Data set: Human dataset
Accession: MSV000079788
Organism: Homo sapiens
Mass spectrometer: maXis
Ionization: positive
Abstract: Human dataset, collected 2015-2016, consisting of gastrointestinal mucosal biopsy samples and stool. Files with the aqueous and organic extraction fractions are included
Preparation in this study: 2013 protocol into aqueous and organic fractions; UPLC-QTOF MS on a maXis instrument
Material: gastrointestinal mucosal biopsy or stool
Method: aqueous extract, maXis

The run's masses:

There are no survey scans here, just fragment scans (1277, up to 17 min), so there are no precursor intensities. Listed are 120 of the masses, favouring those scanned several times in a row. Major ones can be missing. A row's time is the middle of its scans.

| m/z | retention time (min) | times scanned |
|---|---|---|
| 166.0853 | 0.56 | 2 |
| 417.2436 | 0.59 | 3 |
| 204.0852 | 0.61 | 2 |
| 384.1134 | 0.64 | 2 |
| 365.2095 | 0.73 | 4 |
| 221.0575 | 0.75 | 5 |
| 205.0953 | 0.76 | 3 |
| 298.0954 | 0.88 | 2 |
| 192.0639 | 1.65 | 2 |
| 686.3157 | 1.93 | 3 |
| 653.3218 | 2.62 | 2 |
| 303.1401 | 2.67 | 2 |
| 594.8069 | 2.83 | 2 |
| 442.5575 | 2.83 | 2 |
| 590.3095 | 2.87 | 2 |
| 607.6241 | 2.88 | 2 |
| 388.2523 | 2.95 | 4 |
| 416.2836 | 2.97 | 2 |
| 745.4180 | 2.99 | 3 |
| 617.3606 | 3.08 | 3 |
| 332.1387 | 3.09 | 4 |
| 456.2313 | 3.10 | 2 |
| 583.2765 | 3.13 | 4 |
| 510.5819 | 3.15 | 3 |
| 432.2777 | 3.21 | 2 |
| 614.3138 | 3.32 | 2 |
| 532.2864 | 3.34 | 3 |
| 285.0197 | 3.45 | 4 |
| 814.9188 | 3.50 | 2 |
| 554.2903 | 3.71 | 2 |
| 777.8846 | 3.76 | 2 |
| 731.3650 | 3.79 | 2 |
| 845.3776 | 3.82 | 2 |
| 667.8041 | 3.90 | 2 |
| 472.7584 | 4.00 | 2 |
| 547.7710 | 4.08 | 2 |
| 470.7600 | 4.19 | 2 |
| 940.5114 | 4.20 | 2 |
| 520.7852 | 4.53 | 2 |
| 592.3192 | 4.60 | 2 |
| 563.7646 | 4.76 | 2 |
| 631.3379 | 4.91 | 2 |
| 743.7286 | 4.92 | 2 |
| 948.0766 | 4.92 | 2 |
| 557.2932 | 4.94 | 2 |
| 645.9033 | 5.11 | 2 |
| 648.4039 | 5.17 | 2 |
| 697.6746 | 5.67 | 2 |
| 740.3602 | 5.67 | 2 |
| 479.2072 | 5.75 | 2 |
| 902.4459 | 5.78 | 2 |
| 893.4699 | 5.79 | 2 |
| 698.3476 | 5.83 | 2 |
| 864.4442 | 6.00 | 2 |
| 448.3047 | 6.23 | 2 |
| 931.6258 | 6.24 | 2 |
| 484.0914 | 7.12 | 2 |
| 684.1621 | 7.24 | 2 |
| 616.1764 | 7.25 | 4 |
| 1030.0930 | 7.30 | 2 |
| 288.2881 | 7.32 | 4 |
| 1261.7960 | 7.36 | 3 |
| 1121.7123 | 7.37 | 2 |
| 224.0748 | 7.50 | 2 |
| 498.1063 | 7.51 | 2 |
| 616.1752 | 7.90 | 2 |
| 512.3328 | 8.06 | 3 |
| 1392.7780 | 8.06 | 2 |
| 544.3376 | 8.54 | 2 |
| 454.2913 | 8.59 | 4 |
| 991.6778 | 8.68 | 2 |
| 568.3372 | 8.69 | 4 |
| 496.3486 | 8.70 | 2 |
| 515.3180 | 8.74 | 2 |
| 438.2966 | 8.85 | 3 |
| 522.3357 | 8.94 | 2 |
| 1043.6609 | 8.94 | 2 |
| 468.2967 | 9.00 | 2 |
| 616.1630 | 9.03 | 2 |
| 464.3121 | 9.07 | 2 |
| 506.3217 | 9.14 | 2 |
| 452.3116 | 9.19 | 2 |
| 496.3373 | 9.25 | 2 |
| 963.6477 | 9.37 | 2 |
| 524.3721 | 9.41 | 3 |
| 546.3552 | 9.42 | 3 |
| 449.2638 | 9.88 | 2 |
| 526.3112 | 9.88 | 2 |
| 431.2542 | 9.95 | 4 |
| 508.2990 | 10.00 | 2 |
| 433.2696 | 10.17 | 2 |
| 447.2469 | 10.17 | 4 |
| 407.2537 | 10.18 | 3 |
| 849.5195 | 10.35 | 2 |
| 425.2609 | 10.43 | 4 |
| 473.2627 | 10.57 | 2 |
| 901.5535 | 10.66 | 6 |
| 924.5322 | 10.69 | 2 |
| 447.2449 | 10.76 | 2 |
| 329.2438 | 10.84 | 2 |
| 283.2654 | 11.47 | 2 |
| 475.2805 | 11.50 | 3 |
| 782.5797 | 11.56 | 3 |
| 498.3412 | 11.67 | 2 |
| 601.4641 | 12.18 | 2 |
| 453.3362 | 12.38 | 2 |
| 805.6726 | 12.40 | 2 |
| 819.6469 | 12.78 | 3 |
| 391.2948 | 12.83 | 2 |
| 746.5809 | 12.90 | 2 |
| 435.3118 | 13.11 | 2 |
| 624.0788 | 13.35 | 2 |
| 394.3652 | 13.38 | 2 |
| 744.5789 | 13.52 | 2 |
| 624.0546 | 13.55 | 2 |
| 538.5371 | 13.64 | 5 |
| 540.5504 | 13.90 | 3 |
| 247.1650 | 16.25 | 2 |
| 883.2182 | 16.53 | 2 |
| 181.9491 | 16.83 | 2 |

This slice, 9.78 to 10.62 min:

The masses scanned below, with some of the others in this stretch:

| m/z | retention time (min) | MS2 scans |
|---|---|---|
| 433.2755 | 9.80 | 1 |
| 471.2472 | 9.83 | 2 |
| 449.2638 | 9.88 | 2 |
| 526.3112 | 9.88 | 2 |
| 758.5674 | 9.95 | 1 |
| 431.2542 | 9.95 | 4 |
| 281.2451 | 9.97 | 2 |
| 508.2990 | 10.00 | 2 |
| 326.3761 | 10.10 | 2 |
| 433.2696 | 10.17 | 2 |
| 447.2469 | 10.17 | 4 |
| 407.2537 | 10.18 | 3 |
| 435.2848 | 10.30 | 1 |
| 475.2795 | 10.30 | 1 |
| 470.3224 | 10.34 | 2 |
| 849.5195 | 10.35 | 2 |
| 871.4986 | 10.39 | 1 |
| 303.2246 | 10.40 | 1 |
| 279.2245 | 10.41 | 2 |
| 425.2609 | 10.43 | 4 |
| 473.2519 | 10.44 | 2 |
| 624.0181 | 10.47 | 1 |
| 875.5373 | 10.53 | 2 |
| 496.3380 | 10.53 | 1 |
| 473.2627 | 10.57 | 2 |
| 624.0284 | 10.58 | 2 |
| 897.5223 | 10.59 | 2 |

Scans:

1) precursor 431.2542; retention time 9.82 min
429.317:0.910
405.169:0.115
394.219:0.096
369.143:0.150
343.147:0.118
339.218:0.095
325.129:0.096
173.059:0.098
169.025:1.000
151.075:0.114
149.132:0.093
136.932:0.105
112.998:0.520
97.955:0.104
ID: Small ions: 151.075 C9H11O2+, 149.132 C11H17+.

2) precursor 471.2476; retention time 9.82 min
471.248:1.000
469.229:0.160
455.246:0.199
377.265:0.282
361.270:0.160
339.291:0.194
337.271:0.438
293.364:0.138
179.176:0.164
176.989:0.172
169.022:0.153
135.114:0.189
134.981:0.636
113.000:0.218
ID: [M+Na]+ of C22H41O7P; a weak lead is CCCCCC=CCC=CCCCCCCCC(=O)OCC(O)COP(=O)(O)OC or something close to it. Class: Glycerophospholipids. Another ion of the same compound would help confirm this.
Fragment ions: 134.981 CH5NaO4P+; 361.270 C21H38NaO3+ loss of CH3O4P; 377.265 C21H38NaO4+ loss of CH3O3P; 471.248 C22H41NaO7P+ (precursor)

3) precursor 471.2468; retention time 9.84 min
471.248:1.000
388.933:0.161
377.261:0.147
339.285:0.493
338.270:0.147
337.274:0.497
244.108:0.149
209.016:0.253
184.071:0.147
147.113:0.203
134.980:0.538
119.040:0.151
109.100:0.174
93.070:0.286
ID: [M+Na]+ of C22H41O7P; a weak lead is CCCCCC=CCC=CCCCCCCCC(=O)OCC(O)COP(=O)(O)OC or something close to it. Class: Glycerophospholipids. Another ion of the same compound would help confirm this.
Fragment ions: 93.070 C7H9+; 109.100 C8H13+; 134.980 CH5NaO4P+; 244.108 C15H16O3+•; 337.274 C21H37O3+ loss of CH4NaO4P; 377.261 C21H38NaO4+ loss of CH3O3P; 471.248 C22H41NaO7P+ (precursor)

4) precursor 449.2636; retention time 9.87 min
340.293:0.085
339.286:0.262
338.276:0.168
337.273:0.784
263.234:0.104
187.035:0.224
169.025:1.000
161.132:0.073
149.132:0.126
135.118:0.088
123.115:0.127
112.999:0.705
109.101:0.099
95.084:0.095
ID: Elutes with scan 2, and the two masses fit one molecule, C22H41O7P, as [M+Na]+ there and [M+H]+ here. That would make the ion C22H42O7P+.
Possible structures for C22H41O7P [M+H]+ (probability): CCCCCC=CCC=CCCCCCCCC(=O)OCC(O)COP(=O)(O)OC (44%); CCCCCC=CCC=CCCCCCCCC(=O)OC(CO)COP(=O)(O)OC (in silico) (5%); not listed (51%)
Fragment ions: 95.084 C7H11+; 109.101 C8H13+; 112.999 CH6O4P+; 123.115 C9H15+; 149.132 C11H17+; 161.132 C12H17+; 169.025 C4H10O5P+; 187.035 C4H12O6P+; 263.234 C18H31O+ loss of C4H11O6P; 337.273 C21H37O3+ loss of CH5O4P; 339.286 C21H39O3+ loss of CH3O4P

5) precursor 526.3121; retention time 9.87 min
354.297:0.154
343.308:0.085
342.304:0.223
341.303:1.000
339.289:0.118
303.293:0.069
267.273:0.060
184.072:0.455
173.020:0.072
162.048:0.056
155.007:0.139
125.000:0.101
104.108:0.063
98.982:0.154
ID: Probably LPS 18:0, C24H48NO9P, as [M+H]+.
Fragment ions: 98.982 H4O4P+; 125.000 C2H6O4P+; 173.020 C3H10O6P+; 184.072 C5H15NO4P+; 339.289 C21H39O3+ loss of C3H10NO6P; 341.303 C21H41O3+ loss of C3H8NO6P; 354.297 C21H40NO3+ loss of C3H9O6P

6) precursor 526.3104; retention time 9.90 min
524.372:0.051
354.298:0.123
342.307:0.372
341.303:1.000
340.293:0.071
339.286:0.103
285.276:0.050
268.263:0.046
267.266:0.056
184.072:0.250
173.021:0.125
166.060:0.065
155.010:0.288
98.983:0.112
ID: Probably LPS 18:0, C24H48NO9P, as [M+H]+.
Fragment ions: 98.983 H4O4P+; 155.010 C3H8O5P+; 184.072 C5H15NO4P+; 267.266 C18H35O+; 268.263 C17H34NO+; 285.276 C18H37O2+; 339.286 C21H39O3+ loss of C3H10NO6P; 341.303 C21H41O3+ loss of C3H8NO6P; 354.298 C21H40NO3+ loss of C3H9O6P

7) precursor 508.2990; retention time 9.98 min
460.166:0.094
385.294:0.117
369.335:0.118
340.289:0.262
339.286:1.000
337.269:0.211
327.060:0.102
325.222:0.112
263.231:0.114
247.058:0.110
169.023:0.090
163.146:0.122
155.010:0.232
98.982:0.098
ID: Unassigned.

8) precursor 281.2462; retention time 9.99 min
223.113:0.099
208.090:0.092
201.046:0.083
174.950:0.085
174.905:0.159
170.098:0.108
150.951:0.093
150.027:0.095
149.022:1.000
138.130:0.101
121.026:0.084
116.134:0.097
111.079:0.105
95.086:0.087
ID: Best ion formula, uncertain: C18H33O2+. Some main peaks are unassigned, so the spectrum may be mixed.

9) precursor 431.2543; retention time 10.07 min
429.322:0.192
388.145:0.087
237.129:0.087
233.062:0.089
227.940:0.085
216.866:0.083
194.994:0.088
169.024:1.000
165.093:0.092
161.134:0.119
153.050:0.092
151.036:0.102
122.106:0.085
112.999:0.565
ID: Not annotated.

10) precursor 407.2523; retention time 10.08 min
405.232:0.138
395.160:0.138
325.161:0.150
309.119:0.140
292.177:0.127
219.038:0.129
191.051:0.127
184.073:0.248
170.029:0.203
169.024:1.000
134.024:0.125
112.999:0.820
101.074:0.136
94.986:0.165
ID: Best ion formula, uncertain: C20H40O6P+. A better scan would help confirm this.

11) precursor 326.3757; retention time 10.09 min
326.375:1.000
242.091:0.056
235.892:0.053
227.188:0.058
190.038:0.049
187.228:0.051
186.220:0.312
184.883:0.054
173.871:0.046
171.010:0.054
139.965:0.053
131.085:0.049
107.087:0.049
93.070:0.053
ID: [M]+ of C22H48N; a weak lead is Didecyl-dimethylammonium, CCCCCCCCCC[N+](C)(C)CCCCCCCCCC or something close to it.

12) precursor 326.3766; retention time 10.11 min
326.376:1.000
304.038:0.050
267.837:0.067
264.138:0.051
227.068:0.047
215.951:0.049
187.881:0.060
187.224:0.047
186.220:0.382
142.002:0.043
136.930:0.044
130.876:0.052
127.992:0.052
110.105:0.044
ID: [M]+ of C22H48N; a weak lead is Didecyl-dimethylammonium, CCCCCCCCCC[N+](C)(C)CCCCCCCCCC or something close to it.

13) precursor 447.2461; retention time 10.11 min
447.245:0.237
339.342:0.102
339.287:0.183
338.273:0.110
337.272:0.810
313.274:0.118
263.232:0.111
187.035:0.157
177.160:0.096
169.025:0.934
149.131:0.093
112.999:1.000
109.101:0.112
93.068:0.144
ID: [M+Na]+ of C20H41O7P; a weak lead is CCCCCCCCCCCCCCCC(=O)OCC(O)COP(=O)(O)OC or something close to it.
Fragment ions: 109.101 C8H13+; 149.131 C11H17+; 263.232 C16H32NaO+ loss of C4H9O6P; 313.274 C19H37O3+ loss of CH4NaO4P; 339.287 C19H40NaO3+ loss of CHO4P; 447.245 C20H41NaO7P+ (precursor)

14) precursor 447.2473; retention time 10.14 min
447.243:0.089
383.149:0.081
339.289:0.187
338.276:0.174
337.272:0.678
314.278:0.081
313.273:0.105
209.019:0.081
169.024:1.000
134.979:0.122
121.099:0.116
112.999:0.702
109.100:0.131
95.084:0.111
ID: [M+Na]+ of C20H41O7P; a weak lead is CCCCCCCCCCCCCCCC(=O)OCC(O)COP(=O)(O)OC or something close to it.
Fragment ions: 95.084 C7H11+; 109.100 C8H13+; 313.273 C19H37O3+ loss of CH4NaO4P; 337.272 C19H38NaO3+ loss of CH3O4P; 447.243 C20H41NaO7P+ (precursor)

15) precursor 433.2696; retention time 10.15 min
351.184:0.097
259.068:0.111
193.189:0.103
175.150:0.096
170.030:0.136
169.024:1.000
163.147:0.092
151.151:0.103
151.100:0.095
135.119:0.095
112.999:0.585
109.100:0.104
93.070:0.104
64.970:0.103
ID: Best ion formula, uncertain: C22H42O6P+.
Possible structures for C22H41O6P [M+H]+ (probability): CCCCCCCCC=CCCCCCCCC(=O)OCC1COP(=O)(OC)O1 (16%); CCCCCCCCC=CCCCCCCCC(=O)OC1COP(=O)(O)CC1O (8%); not listed (76%)
Fragment ions: 93.070 C7H9+; 109.100 C8H13+; 112.999 CH6O4P+; 163.147 C12H19+; 169.024 C4H10O5P+

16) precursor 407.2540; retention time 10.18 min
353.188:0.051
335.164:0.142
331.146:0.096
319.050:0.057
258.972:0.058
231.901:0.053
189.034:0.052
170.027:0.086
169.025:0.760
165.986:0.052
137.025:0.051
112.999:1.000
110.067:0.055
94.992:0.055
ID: Likely formula C20H39O6P ([M+H]+, ion C20H40O6P+). A better scan would help confirm this.
Possible structures (probability): CCCCCCCCCCCCCCCC(=O)OCC1COP(=O)(OC)O1 as [M+H]+ (in silico) (11%); CCCCCCCCCCCCCCCC(=O)OCC(O)COP(=O)(O)OC as [M+H-H2O]+ (6%); not listed (83%)
Fragment ions: 112.999 CH6O4P+; 169.025 C4H10O5P+

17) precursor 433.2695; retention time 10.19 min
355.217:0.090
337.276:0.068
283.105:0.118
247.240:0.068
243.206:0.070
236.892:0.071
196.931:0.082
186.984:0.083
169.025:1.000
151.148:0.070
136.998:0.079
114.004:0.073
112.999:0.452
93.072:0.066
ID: Best ion formula, uncertain: C22H42O6P+. A better scan would help confirm this.
Possible structures for C22H41O6P [M+H]+ (probability): CCCCCCCCC=CCCCCCCCC(=O)OCC1COP(=O)(OC)O1 (15%); CCCCCCCCC=CCCCCCCCC(=O)OC1CP(=O)(O)OCC1O (5%); not listed (80%)
Fragment ions: 112.999 CH6O4P+; 136.998 C3H6O4P+; 151.148 C11H19+; 169.025 C4H10O5P+; 247.240 C18H31+ loss of C4H11O6P

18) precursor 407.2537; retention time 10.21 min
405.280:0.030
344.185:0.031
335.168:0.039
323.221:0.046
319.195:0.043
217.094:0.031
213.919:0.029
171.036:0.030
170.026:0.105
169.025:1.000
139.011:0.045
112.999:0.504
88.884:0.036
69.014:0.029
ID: Best ion formula, uncertain: C20H40O6P+.
Possible structures for C20H39O6P [M+H]+ (probability): (4-hexadecanoyloxy-3-oxobutyl)phosphonic acid, CCCCCCCCCCCCCCCC(=O)OCC(=O)CCP(=O)(O)O (9%); O=CCCCCCCCCCCCCCCCOC1CP(=O)(O)OCC1O (4%); CCCCCCCCCCCCCCCC(=O)OC1CP(=O)(O)OCC1O (4%); not listed (83%)
Fragment ions: 112.999 CH6O4P+; 169.025 C4H10O5P+

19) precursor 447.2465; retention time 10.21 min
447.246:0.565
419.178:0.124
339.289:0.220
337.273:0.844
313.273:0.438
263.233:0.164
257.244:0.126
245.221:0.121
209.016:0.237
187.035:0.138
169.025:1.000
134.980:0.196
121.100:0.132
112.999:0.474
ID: Best ion formula, uncertain: C20H41NaO7P+. Another ion of the same compound would help confirm this.
Fragment ions: 121.100 C9H13+; 209.016 C4H11NaO6P+; 257.244 C16H33O2+ loss of C4H8NaO5P; 263.233 C16H32NaO+ loss of C4H9O6P; 313.273 C19H37O3+ loss of CH4NaO4P; 447.246 C20H41NaO7P+ (precursor)

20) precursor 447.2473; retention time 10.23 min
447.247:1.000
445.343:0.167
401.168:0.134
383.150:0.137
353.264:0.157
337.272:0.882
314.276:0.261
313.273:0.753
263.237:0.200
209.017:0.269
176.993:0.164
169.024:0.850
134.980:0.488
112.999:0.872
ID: Best ion formula, uncertain: C20H41NaO7P+. The call may need more than this one scan.
Possible structures for C20H41O7P [M+Na]+ (probability): CCCCCCCCCCCCCCCC(=O)OCC(O)COP(=O)(O)OC (33%); not listed (67%)
Fragment ions: 209.017 C4H11NaO6P+; 263.237 C18H31O+; 313.273 C19H37O3+ loss of CH4NaO4P; 337.272 C19H38NaO3+ loss of CH3O4P; 353.264 C19H38NaO4+ loss of CH3O3P; 447.247 C20H41NaO7P+ (precursor)

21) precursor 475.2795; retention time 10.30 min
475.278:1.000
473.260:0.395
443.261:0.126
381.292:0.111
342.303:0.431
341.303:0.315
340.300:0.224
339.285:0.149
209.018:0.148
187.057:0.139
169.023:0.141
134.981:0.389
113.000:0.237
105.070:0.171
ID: Best ion formula, uncertain: C22H45NaO7P+. Another ion of the same compound would help confirm this.
Fragment ions: 105.070 C8H9+; 134.981 CH5NaO4P+; 341.303 C21H41O3+ loss of CH4NaO4P; 475.278 C22H45NaO7P+ (precursor)

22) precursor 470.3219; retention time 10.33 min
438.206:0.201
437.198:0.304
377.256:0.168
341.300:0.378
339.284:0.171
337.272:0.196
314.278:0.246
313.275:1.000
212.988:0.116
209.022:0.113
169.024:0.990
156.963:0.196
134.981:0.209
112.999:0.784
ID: Best ion formula, uncertain: C22H49NO7P+.

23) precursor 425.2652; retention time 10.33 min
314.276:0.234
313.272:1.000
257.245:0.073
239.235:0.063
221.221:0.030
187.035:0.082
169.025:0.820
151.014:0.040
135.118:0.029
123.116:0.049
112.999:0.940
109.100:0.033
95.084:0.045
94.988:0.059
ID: [M+H]+ of C20H41O7P; a weak lead is CCCCCCCCCCCCCCCC(=O)OCC(O)COP(=O)(O)OC or something close to it. Class: Glycerophospholipids.
Fragment ions: 94.988 CH4O3P+; 95.084 C7H11+; 112.999 CH6O4P+; 123.116 C9H15+; 169.025 C4H10O5P+; 187.035 C4H12O6P+; 239.235 C16H31O+ loss of C4H11O6P; 257.245 C16H33O2+ loss of C4H9O5P; 313.272 C19H37O3+ loss of CH5O4P

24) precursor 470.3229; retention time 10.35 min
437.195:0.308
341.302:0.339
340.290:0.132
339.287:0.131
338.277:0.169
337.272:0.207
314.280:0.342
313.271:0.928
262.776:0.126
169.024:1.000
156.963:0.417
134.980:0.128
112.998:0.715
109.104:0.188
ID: [M+NH4]+ of C22H45O7P; a weak lead is CCCCCCCCCCCCCCCCCC(=O)OCC(O)COP(=O)(O)OC or something close to it.
Possible structures for C22H45O7P [M+NH4]+ (probability): CCCCCCCCCCCCCCCCCC(=O)OCC(O)COP(=O)(O)OC (40%); CCCCCCCCCCCCCCCC(=O)OCC(O)COP(=O)(O)OCCC (5%); (2-methoxy-3-phosphonooxypropyl) octadecanoate, CCCCCCCCCCCCCCCCCC(=O)OCC(COP(=O)(O)O)OC (3%); not listed (52%)
Fragment ions: 112.998 CH6O4P+; 169.024 C4H10O5P+; 313.271 C19H37O3+; 337.272 C21H37O3+; 338.277 C17H41NO3P+ loss of C5H8O4; 339.287 C21H39O3+; 341.302 C21H41O3+

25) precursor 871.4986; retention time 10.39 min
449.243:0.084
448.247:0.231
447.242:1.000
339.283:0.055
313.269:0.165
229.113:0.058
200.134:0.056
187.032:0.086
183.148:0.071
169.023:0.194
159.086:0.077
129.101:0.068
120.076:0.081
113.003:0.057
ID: Appears at about the same time as scan 23, and together they fit one molecule, C20H41O7P, as [M+H]+ there and [2M+Na]+ here. So this ion is probably C40H82NaO14P2+.
Fragment ions: 339.283 C19H40NaO3+

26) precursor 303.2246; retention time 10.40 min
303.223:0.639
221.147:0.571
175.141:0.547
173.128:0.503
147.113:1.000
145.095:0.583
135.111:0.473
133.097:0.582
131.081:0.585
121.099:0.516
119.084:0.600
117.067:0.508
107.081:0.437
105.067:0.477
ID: Ranked ion formulas (unconfirmed): C15H31N2O4+ 0.67. The first would be C15H30N2O4 as [M+H]+. If C15H31N2O4+: assigned product ions: 221.147 C9H21N2O4+, 173.128 C8H17N2O2+, 147.113 C6H15N2O2+, 145.095 C6H13N2O2+, 135.111 C5H15N2O2+, 133.097 C5H13N2O2+, 131.081 C5H11N2O2+, 119.084 C9H11+, 107.081 C3H11N2O2+.

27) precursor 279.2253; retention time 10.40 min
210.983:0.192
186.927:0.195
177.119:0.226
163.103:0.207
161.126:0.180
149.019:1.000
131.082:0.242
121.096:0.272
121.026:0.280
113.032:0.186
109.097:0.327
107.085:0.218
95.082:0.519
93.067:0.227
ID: Small ions: 121.096 C4H13N2O2+.

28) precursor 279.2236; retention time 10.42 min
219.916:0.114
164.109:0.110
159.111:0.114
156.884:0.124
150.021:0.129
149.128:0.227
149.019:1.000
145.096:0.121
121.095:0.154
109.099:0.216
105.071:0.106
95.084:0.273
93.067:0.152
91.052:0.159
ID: Unassigned.

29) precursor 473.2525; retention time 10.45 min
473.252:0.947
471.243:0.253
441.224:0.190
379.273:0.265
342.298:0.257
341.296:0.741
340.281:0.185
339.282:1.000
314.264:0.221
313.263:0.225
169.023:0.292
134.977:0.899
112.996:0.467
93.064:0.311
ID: Neutral losses: CH4O to 441.224. Small ions: 169.023 C6H5N2O4+.

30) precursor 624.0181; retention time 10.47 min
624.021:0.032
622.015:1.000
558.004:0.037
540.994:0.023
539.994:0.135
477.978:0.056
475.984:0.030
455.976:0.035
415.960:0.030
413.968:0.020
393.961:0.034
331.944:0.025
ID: Likely inorganic or metal-containing ion.

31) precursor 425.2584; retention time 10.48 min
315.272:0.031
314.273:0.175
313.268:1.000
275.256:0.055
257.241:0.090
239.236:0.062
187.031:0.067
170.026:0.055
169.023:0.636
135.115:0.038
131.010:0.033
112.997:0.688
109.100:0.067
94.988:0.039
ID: Small ions: 169.023 C6H5N2O4+, 109.100 C8H13+.

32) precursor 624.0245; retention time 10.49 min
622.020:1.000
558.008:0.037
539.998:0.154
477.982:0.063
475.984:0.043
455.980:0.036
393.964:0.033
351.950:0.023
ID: Likely inorganic or metal-containing ion. A better scan would help confirm this.

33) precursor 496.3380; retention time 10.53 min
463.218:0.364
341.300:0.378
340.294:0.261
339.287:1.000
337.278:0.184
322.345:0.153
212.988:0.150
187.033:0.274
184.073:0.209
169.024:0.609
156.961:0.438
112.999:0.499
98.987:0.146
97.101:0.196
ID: Best ion formula, uncertain: C24H51NO7P+.
Fragment ions: 97.101 C7H13+; 112.999 CH6O4P+; 169.024 C4H10O5P+; 184.073 C5H15NO4P+; 322.345 C22H44N+ loss of C2H7O7P; 339.287 C21H39O3+; 341.300 C21H41O3+ loss of C3H10NO4P

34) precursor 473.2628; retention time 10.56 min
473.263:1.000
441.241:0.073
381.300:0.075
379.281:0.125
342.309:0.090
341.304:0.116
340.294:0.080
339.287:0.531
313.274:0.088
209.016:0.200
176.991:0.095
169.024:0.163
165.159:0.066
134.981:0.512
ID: [M+Na]+ of C22H43O7P; a weak lead is CCCCCCCCC=CCCCCCCCC(=O)OCC(O)COP(=O)(O)OC or something close to it. Class: Glycerophospholipids.
Possible structures for C22H43O7P [M+Na]+ (probability): CCCCCCCCC=CCCCCCCCC(=O)OCC(O)COP(=O)(O)OC (40%); (2-methoxy-3-phosphonooxypropyl) (Z)-octadec-9-enoate, CCCCCCCCC=CCCCCCCCC(=O)OCC(COP(=O)(O)O)OC (31%); CCCCCCCCC=CCCCCCCCC(=O)OC(CO)COP(=O)(O)OC (6%); not listed (23%)
Fragment ions: 134.981 CH5NaO4P+; 176.991 C3H7NaO5P+; 209.016 C4H11NaO6P+; 313.274 C19H37O3+ loss of C3H6NaO4P; 341.304 C21H41O3+ loss of CH2NaO4P; 379.281 C21H40NaO4+ loss of CH3O3P; 473.263 C22H43NaO7P+ (precursor)

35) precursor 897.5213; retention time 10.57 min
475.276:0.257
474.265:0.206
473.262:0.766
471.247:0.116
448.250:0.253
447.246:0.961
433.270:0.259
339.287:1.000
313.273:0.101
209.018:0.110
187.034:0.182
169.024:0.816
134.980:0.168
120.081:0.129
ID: Unknown.

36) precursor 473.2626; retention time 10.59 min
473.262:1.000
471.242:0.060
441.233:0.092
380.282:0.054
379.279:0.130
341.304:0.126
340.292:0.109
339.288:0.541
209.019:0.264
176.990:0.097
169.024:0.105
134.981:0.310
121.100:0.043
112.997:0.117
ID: [M+Na]+ of C22H43O7P; a weak lead is CCCCCCCCC=CCCCCCCCC(=O)OCC(O)COP(=O)(O)OC or something close to it. Class: Glycerophospholipids.
Possible structures for C22H43O7P [M+Na]+ (probability): CCCCCCCCC=CCCCCCCCC(=O)OCC(O)COP(=O)(O)OC (40%); (2-methoxy-3-phosphonooxypropyl) (Z)-octadec-9-enoate, CCCCCCCCC=CCCCCCCCC(=O)OCC(COP(=O)(O)O)OC (27%); CCCCCCCCC=CCCCCCCCC(=O)OC(CO)COP(=O)(O)OC (4%); not listed (29%)
Fragment ions: 121.100 C9H13+; 134.981 CH5NaO4P+; 176.990 C3H7NaO5P+; 341.304 C21H41O3+ loss of CH2NaO4P; 379.279 C21H40NaO4+ loss of CH3O3P; 441.233 C21H39NaO6P+ loss of CH4O; 473.262 C22H43NaO7P+ (precursor)

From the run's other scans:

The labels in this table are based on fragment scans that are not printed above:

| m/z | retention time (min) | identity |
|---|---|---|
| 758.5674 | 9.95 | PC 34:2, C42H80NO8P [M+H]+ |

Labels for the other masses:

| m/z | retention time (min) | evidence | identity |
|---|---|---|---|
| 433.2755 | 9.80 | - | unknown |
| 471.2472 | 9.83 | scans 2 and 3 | tentatively CCCCCC=CCC=CCCCCCCCC(=O)OCC(O)COP(=O)(O)OC or an isomer, C22H41O7P [M+Na]+ |
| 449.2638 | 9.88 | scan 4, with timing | probably [M+H]+ of the molecule that gives 471.2472 (tentatively CCCCCC=CCC=CCCCCCCCC(=O)OCC(O)COP(=O)(O)OC or an isomer) |
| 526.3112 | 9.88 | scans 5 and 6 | likely LPS 18:0, C24H48NO9P [M+H]+ |
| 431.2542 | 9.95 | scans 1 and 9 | unknown |
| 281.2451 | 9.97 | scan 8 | tentatively C18H33O2+ (the spectrum may be mixed) |
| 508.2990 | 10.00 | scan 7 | unknown |
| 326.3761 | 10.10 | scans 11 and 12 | tentatively Didecyl-dimethylammonium or an isomer, C22H48N [M]+, usually a lab contaminant |
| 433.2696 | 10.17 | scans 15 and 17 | tentatively C22H42O6P+ |
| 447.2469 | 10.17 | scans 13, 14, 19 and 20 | tentatively CCCCCCCCCCCCCCCC(=O)OCC(O)COP(=O)(O)OC or an isomer, C20H41O7P [M+Na]+ |
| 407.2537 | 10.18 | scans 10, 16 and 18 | probably C20H39O6P [M+H]+ |
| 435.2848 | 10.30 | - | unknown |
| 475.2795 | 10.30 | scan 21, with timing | probably [M+Na]+ of the molecule that gives 470.3224 (tentatively CCCCCCCCCCCCCCCCCC(=O)OCC(O)COP(=O)(O)OC or an isomer) |
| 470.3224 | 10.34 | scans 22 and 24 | tentatively CCCCCCCCCCCCCCCCCC(=O)OCC(O)COP(=O)(O)OC or an isomer, C22H45O7P [M+NH4]+ |
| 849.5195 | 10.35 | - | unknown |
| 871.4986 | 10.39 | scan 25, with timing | probably [2M+Na]+ of the molecule that gives 425.2609 (tentatively CCCCCCCCCCCCCCCC(=O)OCC(O)COP(=O)(O)OC or an isomer) |
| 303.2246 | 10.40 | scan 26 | unknown |
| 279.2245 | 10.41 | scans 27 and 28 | unknown |
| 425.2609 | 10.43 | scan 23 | tentatively CCCCCCCCCCCCCCCC(=O)OCC(O)COP(=O)(O)OC or an isomer, C20H41O7P [M+H]+ |
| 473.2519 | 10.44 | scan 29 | unknown |
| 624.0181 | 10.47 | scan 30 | probably an inorganic or metal-containing ion |
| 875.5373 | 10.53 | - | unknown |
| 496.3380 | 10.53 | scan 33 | tentatively C24H51NO7P+ |
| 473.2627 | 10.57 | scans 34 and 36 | tentatively CCCCCCCCC=CCCCCCCCC(=O)OCC(O)COP(=O)(O)OC or an isomer, C22H43O7P [M+Na]+ |
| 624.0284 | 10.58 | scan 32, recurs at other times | probably an inorganic or metal-containing ion (perhaps background, or a peak's tail) |
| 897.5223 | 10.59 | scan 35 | unknown |

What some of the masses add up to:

- At 9.83 min, 2 masses probably come from one molecule, tentatively CCCCCC=CCC=CCCCCCCCC(=O)OCC(O)COP(=O)(O)OC or an isomer (C22H41O7P): 471.2472 [M+Na]+ and 449.2638 [M+H]+.
- At 10.34 min, 2 masses probably come from one molecule, tentatively CCCCCCCCCCCCCCCCCC(=O)OCC(O)COP(=O)(O)OC or an isomer (C22H45O7P): 470.3224 [M+NH4]+ and 475.2795 [M+Na]+.
- At 10.43 min, 2 masses probably come from one molecule, tentatively CCCCCCCCCCCCCCCC(=O)OCC(O)COP(=O)(O)OC or an isomer (C20H41O7P): 425.2609 [M+H]+ and 871.4986 [2M+Na]+.